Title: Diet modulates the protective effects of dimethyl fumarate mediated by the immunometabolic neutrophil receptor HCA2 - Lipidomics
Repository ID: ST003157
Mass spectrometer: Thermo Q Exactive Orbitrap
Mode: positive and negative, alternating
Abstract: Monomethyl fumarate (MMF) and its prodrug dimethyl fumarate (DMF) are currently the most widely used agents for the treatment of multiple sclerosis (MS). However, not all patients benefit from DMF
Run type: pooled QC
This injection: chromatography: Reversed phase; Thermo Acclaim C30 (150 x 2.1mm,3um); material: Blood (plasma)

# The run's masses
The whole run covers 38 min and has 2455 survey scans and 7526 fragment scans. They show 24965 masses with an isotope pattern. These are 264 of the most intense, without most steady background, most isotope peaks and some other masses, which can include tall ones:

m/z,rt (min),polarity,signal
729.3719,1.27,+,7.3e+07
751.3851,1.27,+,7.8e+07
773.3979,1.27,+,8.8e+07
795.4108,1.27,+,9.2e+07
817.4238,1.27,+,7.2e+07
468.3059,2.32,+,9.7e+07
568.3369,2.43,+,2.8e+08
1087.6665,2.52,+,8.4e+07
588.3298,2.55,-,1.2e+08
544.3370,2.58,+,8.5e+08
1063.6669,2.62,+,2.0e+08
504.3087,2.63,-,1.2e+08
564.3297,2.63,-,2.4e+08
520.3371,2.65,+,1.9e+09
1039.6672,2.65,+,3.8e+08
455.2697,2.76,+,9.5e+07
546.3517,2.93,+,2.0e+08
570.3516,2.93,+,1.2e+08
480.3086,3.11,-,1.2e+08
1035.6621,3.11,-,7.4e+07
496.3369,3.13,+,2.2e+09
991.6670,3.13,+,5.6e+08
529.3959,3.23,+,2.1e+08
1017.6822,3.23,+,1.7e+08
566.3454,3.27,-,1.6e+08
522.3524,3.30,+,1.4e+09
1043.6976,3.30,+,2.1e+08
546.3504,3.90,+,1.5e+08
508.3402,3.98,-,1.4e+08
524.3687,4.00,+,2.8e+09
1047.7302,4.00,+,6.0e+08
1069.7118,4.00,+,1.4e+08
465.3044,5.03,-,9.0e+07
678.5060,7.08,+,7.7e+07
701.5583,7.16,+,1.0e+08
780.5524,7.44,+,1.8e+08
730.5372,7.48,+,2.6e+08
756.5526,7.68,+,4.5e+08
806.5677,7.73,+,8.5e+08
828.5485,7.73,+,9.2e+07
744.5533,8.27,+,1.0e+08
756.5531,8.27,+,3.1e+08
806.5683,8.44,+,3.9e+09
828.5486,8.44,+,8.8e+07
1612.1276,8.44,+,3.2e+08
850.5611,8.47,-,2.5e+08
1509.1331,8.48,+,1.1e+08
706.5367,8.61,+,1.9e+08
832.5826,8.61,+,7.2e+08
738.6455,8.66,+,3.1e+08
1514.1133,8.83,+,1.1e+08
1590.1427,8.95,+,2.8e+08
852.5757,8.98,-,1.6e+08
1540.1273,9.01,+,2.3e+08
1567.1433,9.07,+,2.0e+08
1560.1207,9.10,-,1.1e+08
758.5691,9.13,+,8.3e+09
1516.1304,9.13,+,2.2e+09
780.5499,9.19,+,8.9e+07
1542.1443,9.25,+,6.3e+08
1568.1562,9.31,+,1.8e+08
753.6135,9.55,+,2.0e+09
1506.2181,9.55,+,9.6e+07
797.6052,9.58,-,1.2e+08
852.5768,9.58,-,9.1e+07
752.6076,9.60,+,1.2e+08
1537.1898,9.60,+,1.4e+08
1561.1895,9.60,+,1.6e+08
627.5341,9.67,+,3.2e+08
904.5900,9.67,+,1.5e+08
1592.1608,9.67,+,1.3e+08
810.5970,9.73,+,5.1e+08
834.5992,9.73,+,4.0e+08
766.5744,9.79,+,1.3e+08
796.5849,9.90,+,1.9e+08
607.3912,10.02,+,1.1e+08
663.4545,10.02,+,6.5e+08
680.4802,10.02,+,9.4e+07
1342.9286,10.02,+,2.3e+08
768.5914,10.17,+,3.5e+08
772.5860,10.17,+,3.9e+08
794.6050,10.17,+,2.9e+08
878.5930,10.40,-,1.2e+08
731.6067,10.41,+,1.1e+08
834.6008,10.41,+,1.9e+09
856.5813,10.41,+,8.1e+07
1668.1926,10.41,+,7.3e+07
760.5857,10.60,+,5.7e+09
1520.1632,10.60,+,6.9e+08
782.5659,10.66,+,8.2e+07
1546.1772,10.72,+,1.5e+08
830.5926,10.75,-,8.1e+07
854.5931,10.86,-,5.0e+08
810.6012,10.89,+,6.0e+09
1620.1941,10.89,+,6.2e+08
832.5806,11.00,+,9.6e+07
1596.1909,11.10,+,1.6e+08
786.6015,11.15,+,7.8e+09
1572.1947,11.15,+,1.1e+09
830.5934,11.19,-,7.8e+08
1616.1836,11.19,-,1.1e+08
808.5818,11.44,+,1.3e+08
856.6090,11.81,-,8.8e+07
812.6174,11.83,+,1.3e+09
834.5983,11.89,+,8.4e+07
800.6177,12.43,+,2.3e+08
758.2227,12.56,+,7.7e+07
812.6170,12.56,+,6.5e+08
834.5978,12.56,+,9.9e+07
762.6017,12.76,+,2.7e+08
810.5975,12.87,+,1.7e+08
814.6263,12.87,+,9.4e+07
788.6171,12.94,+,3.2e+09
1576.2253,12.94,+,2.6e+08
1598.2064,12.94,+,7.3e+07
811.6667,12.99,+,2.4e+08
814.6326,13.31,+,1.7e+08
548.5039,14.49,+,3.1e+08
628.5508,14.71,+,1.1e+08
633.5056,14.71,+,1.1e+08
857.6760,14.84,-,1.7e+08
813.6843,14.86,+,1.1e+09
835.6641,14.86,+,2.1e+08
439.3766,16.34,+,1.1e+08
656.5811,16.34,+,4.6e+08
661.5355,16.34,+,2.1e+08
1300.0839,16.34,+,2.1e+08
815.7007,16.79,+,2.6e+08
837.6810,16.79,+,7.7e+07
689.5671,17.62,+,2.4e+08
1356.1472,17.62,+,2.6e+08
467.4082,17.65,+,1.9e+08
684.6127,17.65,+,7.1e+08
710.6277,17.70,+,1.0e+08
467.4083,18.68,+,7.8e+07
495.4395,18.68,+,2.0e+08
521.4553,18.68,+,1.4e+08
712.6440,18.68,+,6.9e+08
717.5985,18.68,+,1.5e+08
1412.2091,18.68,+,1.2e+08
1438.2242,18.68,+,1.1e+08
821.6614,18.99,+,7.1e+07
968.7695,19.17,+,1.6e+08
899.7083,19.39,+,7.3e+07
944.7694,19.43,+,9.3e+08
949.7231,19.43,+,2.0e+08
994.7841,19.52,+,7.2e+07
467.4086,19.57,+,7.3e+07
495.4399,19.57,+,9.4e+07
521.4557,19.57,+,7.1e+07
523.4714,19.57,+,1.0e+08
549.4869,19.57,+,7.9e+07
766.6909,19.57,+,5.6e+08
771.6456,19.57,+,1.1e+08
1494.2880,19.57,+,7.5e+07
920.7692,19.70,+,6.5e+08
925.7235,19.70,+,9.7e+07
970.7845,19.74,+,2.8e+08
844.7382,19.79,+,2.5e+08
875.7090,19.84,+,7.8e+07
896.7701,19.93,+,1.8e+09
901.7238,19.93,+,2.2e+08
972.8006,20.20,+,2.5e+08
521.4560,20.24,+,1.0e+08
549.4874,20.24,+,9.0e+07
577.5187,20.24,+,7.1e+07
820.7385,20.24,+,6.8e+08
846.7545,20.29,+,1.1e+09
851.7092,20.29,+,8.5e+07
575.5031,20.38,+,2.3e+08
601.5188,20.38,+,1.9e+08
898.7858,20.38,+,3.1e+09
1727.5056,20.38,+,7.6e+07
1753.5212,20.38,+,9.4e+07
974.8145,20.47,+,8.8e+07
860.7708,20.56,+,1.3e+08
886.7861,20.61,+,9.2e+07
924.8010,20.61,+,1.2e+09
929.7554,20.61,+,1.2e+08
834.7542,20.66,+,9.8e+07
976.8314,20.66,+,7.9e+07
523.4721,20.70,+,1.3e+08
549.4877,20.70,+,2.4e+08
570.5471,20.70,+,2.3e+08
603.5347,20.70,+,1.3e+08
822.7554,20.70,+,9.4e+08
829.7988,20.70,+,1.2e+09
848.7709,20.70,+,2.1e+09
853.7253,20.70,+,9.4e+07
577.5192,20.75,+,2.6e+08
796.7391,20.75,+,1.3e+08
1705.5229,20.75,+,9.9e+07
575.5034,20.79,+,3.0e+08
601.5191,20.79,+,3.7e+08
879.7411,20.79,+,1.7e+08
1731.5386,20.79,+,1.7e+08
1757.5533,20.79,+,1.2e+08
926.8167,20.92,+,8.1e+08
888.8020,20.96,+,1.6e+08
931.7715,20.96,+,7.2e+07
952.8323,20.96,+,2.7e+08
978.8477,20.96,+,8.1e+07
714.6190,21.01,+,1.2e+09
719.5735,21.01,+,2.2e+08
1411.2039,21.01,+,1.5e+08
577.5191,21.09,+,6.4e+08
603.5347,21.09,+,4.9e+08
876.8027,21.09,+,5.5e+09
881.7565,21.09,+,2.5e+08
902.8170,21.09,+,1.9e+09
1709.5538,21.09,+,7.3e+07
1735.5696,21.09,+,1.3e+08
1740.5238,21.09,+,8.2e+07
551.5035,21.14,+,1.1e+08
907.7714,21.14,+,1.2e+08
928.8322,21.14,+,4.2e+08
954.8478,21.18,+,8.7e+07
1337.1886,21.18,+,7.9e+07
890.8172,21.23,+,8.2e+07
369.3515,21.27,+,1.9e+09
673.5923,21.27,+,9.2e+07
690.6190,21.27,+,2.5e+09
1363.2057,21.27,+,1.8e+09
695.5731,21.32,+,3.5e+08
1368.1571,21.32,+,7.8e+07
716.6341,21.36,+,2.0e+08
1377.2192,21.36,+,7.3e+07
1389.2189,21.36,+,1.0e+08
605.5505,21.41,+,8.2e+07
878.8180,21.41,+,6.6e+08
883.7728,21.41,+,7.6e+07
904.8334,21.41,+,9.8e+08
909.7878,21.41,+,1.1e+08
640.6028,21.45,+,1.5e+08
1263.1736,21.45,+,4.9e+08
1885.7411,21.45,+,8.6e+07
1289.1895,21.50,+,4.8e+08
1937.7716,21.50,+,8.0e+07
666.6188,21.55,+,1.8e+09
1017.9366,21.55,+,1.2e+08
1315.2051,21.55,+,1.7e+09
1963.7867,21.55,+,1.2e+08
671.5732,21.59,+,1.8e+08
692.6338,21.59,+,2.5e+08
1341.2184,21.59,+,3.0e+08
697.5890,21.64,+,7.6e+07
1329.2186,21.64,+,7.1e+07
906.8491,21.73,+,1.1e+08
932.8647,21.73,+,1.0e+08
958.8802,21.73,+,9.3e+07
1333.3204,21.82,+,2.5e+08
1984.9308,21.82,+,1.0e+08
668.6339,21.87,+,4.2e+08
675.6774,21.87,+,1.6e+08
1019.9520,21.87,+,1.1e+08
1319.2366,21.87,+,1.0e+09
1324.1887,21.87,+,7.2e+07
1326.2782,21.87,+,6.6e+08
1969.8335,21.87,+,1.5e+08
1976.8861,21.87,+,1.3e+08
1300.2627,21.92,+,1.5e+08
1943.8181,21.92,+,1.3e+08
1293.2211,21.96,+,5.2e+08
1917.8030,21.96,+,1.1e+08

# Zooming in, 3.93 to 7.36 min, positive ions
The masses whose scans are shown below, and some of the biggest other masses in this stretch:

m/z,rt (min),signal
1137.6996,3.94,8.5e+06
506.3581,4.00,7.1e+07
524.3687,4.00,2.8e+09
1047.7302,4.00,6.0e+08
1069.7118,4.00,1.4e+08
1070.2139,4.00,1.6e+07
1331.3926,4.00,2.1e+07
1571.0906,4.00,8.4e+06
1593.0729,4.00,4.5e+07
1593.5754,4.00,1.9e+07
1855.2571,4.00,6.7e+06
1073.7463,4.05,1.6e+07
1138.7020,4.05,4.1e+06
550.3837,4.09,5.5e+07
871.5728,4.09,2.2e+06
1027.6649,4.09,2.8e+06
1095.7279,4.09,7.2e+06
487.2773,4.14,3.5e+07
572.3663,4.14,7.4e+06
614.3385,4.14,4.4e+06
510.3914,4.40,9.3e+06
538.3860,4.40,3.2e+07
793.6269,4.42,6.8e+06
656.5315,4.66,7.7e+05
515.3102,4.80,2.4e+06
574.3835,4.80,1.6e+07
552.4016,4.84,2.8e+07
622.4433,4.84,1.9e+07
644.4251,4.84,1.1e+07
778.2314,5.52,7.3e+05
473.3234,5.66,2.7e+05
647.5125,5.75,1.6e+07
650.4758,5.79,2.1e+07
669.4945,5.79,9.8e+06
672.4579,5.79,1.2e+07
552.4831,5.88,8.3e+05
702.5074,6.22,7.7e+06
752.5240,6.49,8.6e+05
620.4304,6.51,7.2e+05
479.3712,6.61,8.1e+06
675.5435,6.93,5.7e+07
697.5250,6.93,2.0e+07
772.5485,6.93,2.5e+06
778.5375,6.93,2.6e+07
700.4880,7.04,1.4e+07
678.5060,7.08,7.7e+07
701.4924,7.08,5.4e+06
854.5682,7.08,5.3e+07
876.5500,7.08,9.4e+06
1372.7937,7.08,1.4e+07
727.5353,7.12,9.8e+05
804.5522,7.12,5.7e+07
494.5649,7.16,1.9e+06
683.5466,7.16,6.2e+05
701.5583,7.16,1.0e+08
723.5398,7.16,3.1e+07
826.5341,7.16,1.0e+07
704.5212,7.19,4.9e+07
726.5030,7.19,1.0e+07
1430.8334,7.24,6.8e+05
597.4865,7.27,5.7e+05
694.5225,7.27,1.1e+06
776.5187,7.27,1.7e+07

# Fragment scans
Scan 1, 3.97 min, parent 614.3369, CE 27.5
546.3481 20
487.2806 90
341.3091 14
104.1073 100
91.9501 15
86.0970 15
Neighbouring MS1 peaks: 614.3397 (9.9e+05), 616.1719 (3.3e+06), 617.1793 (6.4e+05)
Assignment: Small ions: 104.1073 C5H14NO+, 86.0970 C5H12N+. Often a marker: 104.1073 (choline); isomers are possible. Candidate ion formulas, none certain: C27H52NO14+, score 0.29.

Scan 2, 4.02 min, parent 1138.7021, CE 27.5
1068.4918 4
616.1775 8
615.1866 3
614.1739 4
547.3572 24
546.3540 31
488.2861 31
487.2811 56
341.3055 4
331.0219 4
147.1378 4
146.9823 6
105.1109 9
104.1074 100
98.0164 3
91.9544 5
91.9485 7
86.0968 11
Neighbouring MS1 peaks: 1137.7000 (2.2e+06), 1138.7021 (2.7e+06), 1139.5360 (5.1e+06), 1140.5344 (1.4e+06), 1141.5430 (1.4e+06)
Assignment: Small ions: 104.1074 C5H14NO+, 86.0968 C5H12N+. Often a marker: 104.1074 (choline); isomers are possible.

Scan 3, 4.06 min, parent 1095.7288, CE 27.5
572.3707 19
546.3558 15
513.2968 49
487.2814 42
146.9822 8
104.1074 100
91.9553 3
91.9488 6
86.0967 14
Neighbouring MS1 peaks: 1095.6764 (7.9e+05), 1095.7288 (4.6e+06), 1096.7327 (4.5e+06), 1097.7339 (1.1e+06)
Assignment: Small ions: 104.1074 C5H14NO+, 86.0967 C5H12N+. Often a marker: 104.1074 (choline); isomers are possible.

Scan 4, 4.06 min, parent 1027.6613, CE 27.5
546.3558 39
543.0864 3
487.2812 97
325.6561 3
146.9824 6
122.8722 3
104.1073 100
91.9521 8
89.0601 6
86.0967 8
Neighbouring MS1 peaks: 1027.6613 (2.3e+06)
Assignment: Small ions: 104.1073 C5H14NO+, 89.0601 C4H9O2+, 86.0967 C5H12N+. Often a marker: 104.1073 (choline); isomers are possible.

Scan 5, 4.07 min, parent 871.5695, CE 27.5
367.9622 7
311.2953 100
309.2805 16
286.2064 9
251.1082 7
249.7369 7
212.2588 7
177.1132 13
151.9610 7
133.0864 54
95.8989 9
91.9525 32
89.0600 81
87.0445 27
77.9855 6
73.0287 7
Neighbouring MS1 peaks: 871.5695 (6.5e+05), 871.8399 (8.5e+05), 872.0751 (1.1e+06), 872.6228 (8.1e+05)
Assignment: Small ions: 89.0600 C4H9O2+, 87.0445 C4H7O2+, 73.0287 C3H5O2+. Often a marker: 89.0600 (polyethylene glycol unit); isomers are possible. The spectrum may be mixed.

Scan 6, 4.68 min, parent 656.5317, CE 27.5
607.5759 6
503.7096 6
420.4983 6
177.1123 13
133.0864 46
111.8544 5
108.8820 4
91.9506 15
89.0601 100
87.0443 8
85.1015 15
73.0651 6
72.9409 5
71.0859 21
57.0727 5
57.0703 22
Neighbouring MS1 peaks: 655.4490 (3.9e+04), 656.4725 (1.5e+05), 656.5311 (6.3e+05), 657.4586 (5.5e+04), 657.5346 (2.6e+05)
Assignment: Tentatively CCCCCCCCCCCCCCCCOCCOCCOCCOCCOCCOCCOCCOCCOCCO or a related isomer (C34H70O10, [M+NH4]+). Class: Organooxygen compounds.
Peak assignments: m/z 57.0703 C4H9+; m/z 71.0859 C5H11+; m/z 73.0651 C4H9O+; m/z 85.1015 C6H13+; m/z 87.0443 C4H7O2+

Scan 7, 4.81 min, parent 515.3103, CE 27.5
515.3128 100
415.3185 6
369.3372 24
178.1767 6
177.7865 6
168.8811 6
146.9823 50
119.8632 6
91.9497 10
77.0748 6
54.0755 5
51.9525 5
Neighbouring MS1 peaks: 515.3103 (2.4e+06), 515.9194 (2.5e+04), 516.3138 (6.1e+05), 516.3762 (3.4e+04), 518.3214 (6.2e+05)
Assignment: Candidate ion formulas, none certain: C25H49NaO7P+, score 0.31.

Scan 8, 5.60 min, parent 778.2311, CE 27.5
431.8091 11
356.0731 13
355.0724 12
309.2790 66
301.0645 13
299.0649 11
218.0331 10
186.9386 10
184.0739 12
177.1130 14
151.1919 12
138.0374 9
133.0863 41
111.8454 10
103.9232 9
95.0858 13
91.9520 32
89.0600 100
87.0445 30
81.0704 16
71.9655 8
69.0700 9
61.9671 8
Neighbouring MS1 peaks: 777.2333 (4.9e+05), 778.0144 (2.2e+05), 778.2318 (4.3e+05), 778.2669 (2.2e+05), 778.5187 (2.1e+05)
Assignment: Small ions: 95.0858 C7H11+, 89.0600 C4H9O2+, 87.0445 C4H7O2+, 81.0704 C6H9+, 69.0700 C5H9+. Often a marker: 89.0600 (polyethylene glycol unit); isomers are possible. The spectrum may be mixed.

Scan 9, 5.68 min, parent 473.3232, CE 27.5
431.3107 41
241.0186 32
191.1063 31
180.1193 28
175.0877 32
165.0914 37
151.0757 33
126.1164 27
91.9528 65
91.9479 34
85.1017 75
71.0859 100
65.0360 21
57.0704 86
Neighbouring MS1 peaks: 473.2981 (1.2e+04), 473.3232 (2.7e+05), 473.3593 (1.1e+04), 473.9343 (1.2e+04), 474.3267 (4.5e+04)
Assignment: Small ions: 85.1017 C6H13+, 71.0859 C5H11+, 57.0704 C4H9+.

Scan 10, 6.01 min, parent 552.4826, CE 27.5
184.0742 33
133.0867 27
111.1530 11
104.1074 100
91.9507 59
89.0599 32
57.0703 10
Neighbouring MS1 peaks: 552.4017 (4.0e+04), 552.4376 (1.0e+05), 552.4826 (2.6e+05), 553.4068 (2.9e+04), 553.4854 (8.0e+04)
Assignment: Small ions: 104.1074 C5H14NO+, 89.0599 C4H9O2+, 57.0703 C4H9+. Often a marker: 104.1074 (choline), 89.0599 (polyethylene glycol unit); isomers are possible.

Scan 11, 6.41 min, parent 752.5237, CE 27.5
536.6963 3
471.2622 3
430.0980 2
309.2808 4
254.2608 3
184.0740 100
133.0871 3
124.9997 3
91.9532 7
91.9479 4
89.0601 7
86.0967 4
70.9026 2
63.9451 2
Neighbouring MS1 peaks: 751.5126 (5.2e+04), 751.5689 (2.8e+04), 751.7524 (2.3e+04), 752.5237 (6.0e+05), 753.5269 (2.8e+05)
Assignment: phosphatidylcholine; PC 34:5; C42H74NO8P; [M+H]+. Sum composition; the individual chains are not resolved.
Peak assignments: m/z 86.0967 C5H12N+; m/z 184.0740 C5H15NO4P+; m/z 309.2808 C20H37O2+

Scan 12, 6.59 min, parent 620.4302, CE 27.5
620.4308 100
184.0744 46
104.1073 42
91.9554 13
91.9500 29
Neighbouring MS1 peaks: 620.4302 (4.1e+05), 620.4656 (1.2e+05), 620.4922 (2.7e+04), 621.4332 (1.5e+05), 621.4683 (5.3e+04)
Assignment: Tentatively the lipid PC 24:1 (C32H62NO8P, [M+H]+). This scan alone may not settle the call.
Peak assignments: m/z 104.1073 C5H14NO+; m/z 184.0744 C5H15NO4P+; m/z 620.4308 C32H63NO8P+ (precursor)

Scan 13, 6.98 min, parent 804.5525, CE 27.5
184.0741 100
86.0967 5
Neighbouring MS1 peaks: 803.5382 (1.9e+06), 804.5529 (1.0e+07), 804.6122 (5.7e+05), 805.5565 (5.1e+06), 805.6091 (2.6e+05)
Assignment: [M+H]+ of PC 38:7, C46H78NO8P.
Peak assignments: m/z 86.0967 C5H12N+; m/z 184.0741 C5H15NO4P+

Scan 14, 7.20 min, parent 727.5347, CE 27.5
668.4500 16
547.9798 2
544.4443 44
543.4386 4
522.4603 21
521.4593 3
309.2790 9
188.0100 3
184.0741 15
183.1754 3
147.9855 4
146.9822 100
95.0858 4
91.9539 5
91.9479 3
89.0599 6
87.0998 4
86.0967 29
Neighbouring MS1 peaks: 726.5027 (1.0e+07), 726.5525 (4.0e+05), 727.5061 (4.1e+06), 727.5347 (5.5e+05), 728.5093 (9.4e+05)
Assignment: Probably SM 33:1;O3, C38H77N2O7P, as [M+Na]+. This scan alone may not settle the call. The spectrum may be mixed.
Peak assignments: m/z 86.0967 C5H12N+; m/z 95.0858 C7H11+; m/z 146.9822 C2H5NaO4P+

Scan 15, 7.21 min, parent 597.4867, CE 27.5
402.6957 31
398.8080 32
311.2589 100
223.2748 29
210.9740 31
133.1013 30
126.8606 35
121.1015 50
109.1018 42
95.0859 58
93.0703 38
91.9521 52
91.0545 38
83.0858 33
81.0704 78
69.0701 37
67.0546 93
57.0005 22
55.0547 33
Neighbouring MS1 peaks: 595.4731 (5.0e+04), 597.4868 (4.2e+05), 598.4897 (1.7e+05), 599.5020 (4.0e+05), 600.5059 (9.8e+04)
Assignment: Candidate ion formulas, none certain: C39H65O4+, score 0.51. If C39H65O4+: assigned product ions: 311.2589 C19H35O3+, 133.1013 C10H13+, 121.1015 C9H13+, 109.1018 C8H13+, 95.0859 C7H11+, 93.0703 C7H9+, 91.0545 C7H7+, 83.0858 C6H11+, 81.0704 C6H9+, 69.0701 C5H9+, 67.0546 C5H7+, 55.0547 C4H7+.

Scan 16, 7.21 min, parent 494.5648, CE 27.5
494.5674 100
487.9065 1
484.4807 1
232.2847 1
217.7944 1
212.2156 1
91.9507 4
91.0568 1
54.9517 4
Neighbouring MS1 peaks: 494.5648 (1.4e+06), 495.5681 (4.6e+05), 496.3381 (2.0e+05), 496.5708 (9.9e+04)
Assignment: Likely inorganic or metal-containing ion.

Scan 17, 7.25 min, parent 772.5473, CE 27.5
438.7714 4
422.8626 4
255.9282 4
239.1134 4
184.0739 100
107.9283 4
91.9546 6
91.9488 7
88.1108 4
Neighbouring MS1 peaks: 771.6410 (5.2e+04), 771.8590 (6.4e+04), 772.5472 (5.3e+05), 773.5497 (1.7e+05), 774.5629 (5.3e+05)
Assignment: Probably PC 34:3;O, C42H78NO9P, as [M+H]+.
Peak assignments: m/z 184.0739 C5H15NO4P+

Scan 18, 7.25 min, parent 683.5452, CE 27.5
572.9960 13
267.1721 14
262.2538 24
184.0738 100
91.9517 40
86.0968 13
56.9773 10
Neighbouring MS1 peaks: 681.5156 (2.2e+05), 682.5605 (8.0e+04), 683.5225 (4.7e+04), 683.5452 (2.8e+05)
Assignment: Tentatively the lipid SM 34:2;O2 (C39H77N2O6P, [M+H-H2O]+).
Peak assignments: m/z 86.0968 C5H12N+; m/z 184.0738 C5H15NO4P+; m/z 262.2538 C18H32N+

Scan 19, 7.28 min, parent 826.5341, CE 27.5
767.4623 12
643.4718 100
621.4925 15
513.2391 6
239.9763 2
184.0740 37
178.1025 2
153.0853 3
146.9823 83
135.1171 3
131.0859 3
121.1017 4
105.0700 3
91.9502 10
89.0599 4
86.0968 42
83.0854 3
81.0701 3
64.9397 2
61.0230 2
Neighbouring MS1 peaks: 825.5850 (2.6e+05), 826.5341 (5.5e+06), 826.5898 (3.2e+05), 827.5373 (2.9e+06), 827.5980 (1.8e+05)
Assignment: This mass peaks at the same time as that of scan 13, and together they fit one molecule, C46H78NO8P, as [M+H]+ there and [M+Na]+ here. That would make the ion C46H78NNaO8P+.
Peak assignments: m/z 86.0968 C5H12N+; m/z 146.9823 C2H5NaO4P+; m/z 513.2391 C27H39NaO6P+; m/z 767.4623 C43H69NaO8P+ (C3H9N lost)

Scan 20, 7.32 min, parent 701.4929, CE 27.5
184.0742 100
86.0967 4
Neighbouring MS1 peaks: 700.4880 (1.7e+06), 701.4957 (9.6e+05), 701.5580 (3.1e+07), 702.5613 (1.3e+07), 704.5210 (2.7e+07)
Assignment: Best ion formula, uncertain: C36H72NNaO8P+. The selected precursor is its M+1 isotope peak. The spectrum may be mixed.

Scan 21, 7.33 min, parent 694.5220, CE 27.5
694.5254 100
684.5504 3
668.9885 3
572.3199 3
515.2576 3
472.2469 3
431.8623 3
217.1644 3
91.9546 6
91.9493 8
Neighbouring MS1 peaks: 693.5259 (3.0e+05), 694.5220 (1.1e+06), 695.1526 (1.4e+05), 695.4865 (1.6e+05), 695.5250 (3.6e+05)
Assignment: Best ion formula, uncertain: C38H73NNaO8+. This ion alone may not settle the call.

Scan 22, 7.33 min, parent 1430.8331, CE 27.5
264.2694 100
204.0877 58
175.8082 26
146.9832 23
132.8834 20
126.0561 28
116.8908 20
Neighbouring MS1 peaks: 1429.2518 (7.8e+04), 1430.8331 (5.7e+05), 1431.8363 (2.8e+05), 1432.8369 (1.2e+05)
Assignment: Best ion formula, uncertain: C68H124N3O28+.
Peak assignments: m/z 126.0561 C6H8NO2+; m/z 204.0877 C8H14NO5+; m/z 264.2694 C18H34N+
Chance of each structure: Forssman d18:1/16:0, CCCCCCCCCCCCCC=CC(O)C(COC1OC(CO)C(OC2OC(CO)C(OC3OC(CO)C(O)C(OC4OC(CO)C(O)C(OC5OC(CO)C(O)C(O)C5NC(C)=O)C4NC(C)=O)C3O)C(O)C2O)C(O)C1O)NC(=O)CCCCCCCCCCCCCCC as [M+H]+, p=17%; i-Forssman d18:1/16:0, CCCCCCCCCCCCCC=CC(O)C(COC1OC(CO)C(OC2OC(CO)C(O)C(OC3OC(CO)C(O)C(OC4OC(CO)C(O)C(OC5OC(CO)C(O)C(O)C5NC(C)=O)C4NC(C)=O)C3O)C2O)C(O)C1O)NC(=O)CCCCCCCCCCCCCCC as [M+H]+, p=6%; CCCCCCCCCCCCCC=CC(O)C(COC1OC(CO)C(OC2OC(CO)C(O)C(OC3OC(CO)C(OC4OC(CO)C(O)C(OC5OC(CO)C(O)C(O)C5NC(C)=O)C4O)C(O)C3NC(C)=O)C2O)C(O)C1O)NC(=O)CCCCCCCCCCCCCCC as [M+H]+, p=5%; GalNAcGalGb3Cer d18:0/18:3, CCCCCC=CCC=CCC=CCCCCC(=O)NC(COC1OC(CO)C(OC2OC(CO)C(OC3OC(CO)C(O)C(OC4OC(CO)C(O)C(OC5OC(CO)C(O)C(O)C5NC(C)=O)C4O)C3O)C(O)C2O)C(O)C1O)C(O)CCCCCCCCCCCCCCC as [M+NH4]+, p=5%; GalNAcGalGb3Cer d18:1/18:2, CCCCCC=CCC=CCCCCCCCC(=O)NC(COC1OC(CO)C(OC2OC(CO)C(OC3OC(CO)C(O)C(OC4OC(CO)C(O)C(OC5OC(CO)C(O)C(O)C5NC(C)=O)C4O)C3O)C(O)C2O)C(O)C1O)C(O)C=CCCCCCCCCCCCCC as [M+NH4]+, p=4%; none of these, p=63%

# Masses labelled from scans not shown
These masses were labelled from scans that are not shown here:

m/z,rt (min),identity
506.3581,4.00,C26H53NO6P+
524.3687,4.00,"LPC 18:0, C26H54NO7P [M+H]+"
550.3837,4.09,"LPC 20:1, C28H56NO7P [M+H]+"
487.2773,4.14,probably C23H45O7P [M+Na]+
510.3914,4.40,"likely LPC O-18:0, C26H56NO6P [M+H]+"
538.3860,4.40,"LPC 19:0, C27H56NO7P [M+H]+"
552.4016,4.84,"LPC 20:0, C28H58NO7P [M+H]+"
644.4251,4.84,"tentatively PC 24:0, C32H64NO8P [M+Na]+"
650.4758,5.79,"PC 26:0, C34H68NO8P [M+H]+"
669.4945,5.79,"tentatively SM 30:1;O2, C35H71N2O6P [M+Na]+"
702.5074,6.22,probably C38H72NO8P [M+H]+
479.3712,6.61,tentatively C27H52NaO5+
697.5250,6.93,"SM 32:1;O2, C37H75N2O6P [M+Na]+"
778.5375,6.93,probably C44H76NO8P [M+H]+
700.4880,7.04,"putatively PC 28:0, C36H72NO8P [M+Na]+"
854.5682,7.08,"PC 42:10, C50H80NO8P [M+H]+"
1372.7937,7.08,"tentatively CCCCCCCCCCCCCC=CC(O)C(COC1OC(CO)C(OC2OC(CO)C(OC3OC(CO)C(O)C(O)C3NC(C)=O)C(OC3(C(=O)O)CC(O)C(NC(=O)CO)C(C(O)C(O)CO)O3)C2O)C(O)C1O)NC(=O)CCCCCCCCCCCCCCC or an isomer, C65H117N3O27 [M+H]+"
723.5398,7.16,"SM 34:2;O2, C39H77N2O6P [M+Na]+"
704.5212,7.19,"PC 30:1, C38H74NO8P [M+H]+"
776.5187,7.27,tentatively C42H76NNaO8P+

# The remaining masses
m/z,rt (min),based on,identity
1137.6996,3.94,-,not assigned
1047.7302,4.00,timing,probably [2M+H]+ of the molecule that gives 524.3687 (LPC 18:0)
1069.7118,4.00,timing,probably [2M+Na]+ of the molecule that gives 524.3687 (LPC 18:0)
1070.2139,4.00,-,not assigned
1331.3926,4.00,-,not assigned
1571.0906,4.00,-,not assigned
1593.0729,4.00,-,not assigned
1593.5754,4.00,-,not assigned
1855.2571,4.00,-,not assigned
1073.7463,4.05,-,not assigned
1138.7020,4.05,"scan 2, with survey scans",probably an isotope peak of 1137.6996
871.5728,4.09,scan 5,not assigned
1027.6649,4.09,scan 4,not assigned
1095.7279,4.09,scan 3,not assigned
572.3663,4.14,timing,probably [M+Na]+ of the molecule that gives 550.3837 (LPC 20:1)
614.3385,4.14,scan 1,not assigned
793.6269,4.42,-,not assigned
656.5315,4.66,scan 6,"tentatively CCCCCCCCCCCCCCCCOCCOCCOCCOCCOCCOCCOCCOCCOCCO or an isomer, C34H70O10 [M+NH4]+, usually a lab contaminant"
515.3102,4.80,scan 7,not assigned
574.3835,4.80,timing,probably [M+Na]+ of the molecule that gives 552.4016 (LPC 20:0)
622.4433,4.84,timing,probably [M+H]+ of the molecule that gives 644.4251 (tentatively PC 24:0)
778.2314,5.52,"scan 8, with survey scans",probably an isotope peak of 776.2325
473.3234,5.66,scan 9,not assigned
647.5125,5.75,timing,probably [M+H]+ of the molecule that gives 669.4945 (tentatively SM 30:1;O2)
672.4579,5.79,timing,probably [M+Na]+ of the molecule that gives 650.4758 (PC 26:0)
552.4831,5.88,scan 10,not assigned
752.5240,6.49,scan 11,"PC 34:5, C42H74NO8P [M+H]+"
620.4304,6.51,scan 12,"tentatively PC 24:1, C32H62NO8P [M+H]+"
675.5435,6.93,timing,probably [M+H]+ of the molecule that gives 697.5250 (SM 32:1;O2)
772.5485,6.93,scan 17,"likely PC 34:3;O, C42H78NO9P [M+H]+"
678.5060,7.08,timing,probably [M+H]+ of the molecule that gives 700.4880 (putatively PC 28:0)
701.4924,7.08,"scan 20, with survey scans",probably an isotope peak of 700.4880
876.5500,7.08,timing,probably [M+Na]+ of the molecule that gives 854.5682 (PC 42:10)
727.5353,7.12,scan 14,"likely SM 33:1;O3, C38H77N2O7P [M+Na]+ (the spectrum may be mixed)"
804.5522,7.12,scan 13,"PC 38:7, C46H78NO8P [M+H]+"
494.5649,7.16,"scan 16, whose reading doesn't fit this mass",not assigned
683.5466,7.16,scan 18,"tentatively SM 34:2;O2, C39H77N2O6P [M+H-H2O]+"
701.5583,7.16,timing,probably [M+H]+ of the molecule that gives 723.5398 (SM 34:2;O2)
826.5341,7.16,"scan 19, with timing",probably [M+Na]+ of the molecule that gives 804.5522 (PC 38:7)
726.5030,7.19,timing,probably [M+Na]+ of the molecule that gives 704.5212 (PC 30:1)
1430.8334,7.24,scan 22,tentatively C68H124N3O28+
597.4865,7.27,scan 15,not assigned
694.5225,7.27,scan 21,tentatively C38H73NNaO8+

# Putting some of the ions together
- At 4.00 min, 3 masses probably come from one molecule, LPC 18:0 (C26H54NO7P): 524.3687 [M+H]+, 1047.7302 [2M+H]+ and 1069.7118 [2M+Na]+.
- At 4.09 min, 2 masses probably come from one molecule, LPC 20:1 (C28H56NO7P): 550.3837 [M+H]+ and 572.3663 [M+Na]+.
- At 4.84 min, 2 masses probably come from one molecule, LPC 20:0 (C28H58NO7P): 552.4016 [M+H]+ and 574.3835 [M+Na]+.
- At 4.84 min, 2 masses probably come from one molecule, tentatively PC 24:0 (C32H64NO8P): 644.4251 [M+Na]+ and 622.4433 [M+H]+.
- At 5.79 min, 2 masses probably come from one molecule, PC 26:0 (C34H68NO8P): 650.4758 [M+H]+ and 672.4579 [M+Na]+.
- At 5.79 min, 2 masses probably come from one molecule, tentatively SM 30:1;O2 (C35H71N2O6P): 669.4945 [M+Na]+ and 647.5125 [M+H]+.
- At 6.93 min, 2 masses probably come from one molecule, SM 32:1;O2 (C37H75N2O6P): 697.5250 [M+Na]+ and 675.5435 [M+H]+.
- At 7.04 min, 2 masses probably come from one molecule, putatively PC 28:0 (C36H72NO8P): 700.4880 [M+Na]+ and 678.5060 [M+H]+.
- At 7.08 min, 2 masses probably come from one molecule, PC 42:10 (C50H80NO8P): 854.5682 [M+H]+ and 876.5500 [M+Na]+.
- At 7.12 min, 2 masses probably come from one molecule, PC 38:7 (C46H78NO8P): 804.5522 [M+H]+ and 826.5341 [M+Na]+.
- At 7.16 min, 2 masses probably come from one molecule, SM 34:2;O2 (C39H77N2O6P): 723.5398 [M+Na]+ and 701.5583 [M+H]+.
- At 7.19 min, 2 masses probably come from one molecule, PC 30:1 (C38H74NO8P): 704.5212 [M+H]+ and 726.5030 [M+Na]+.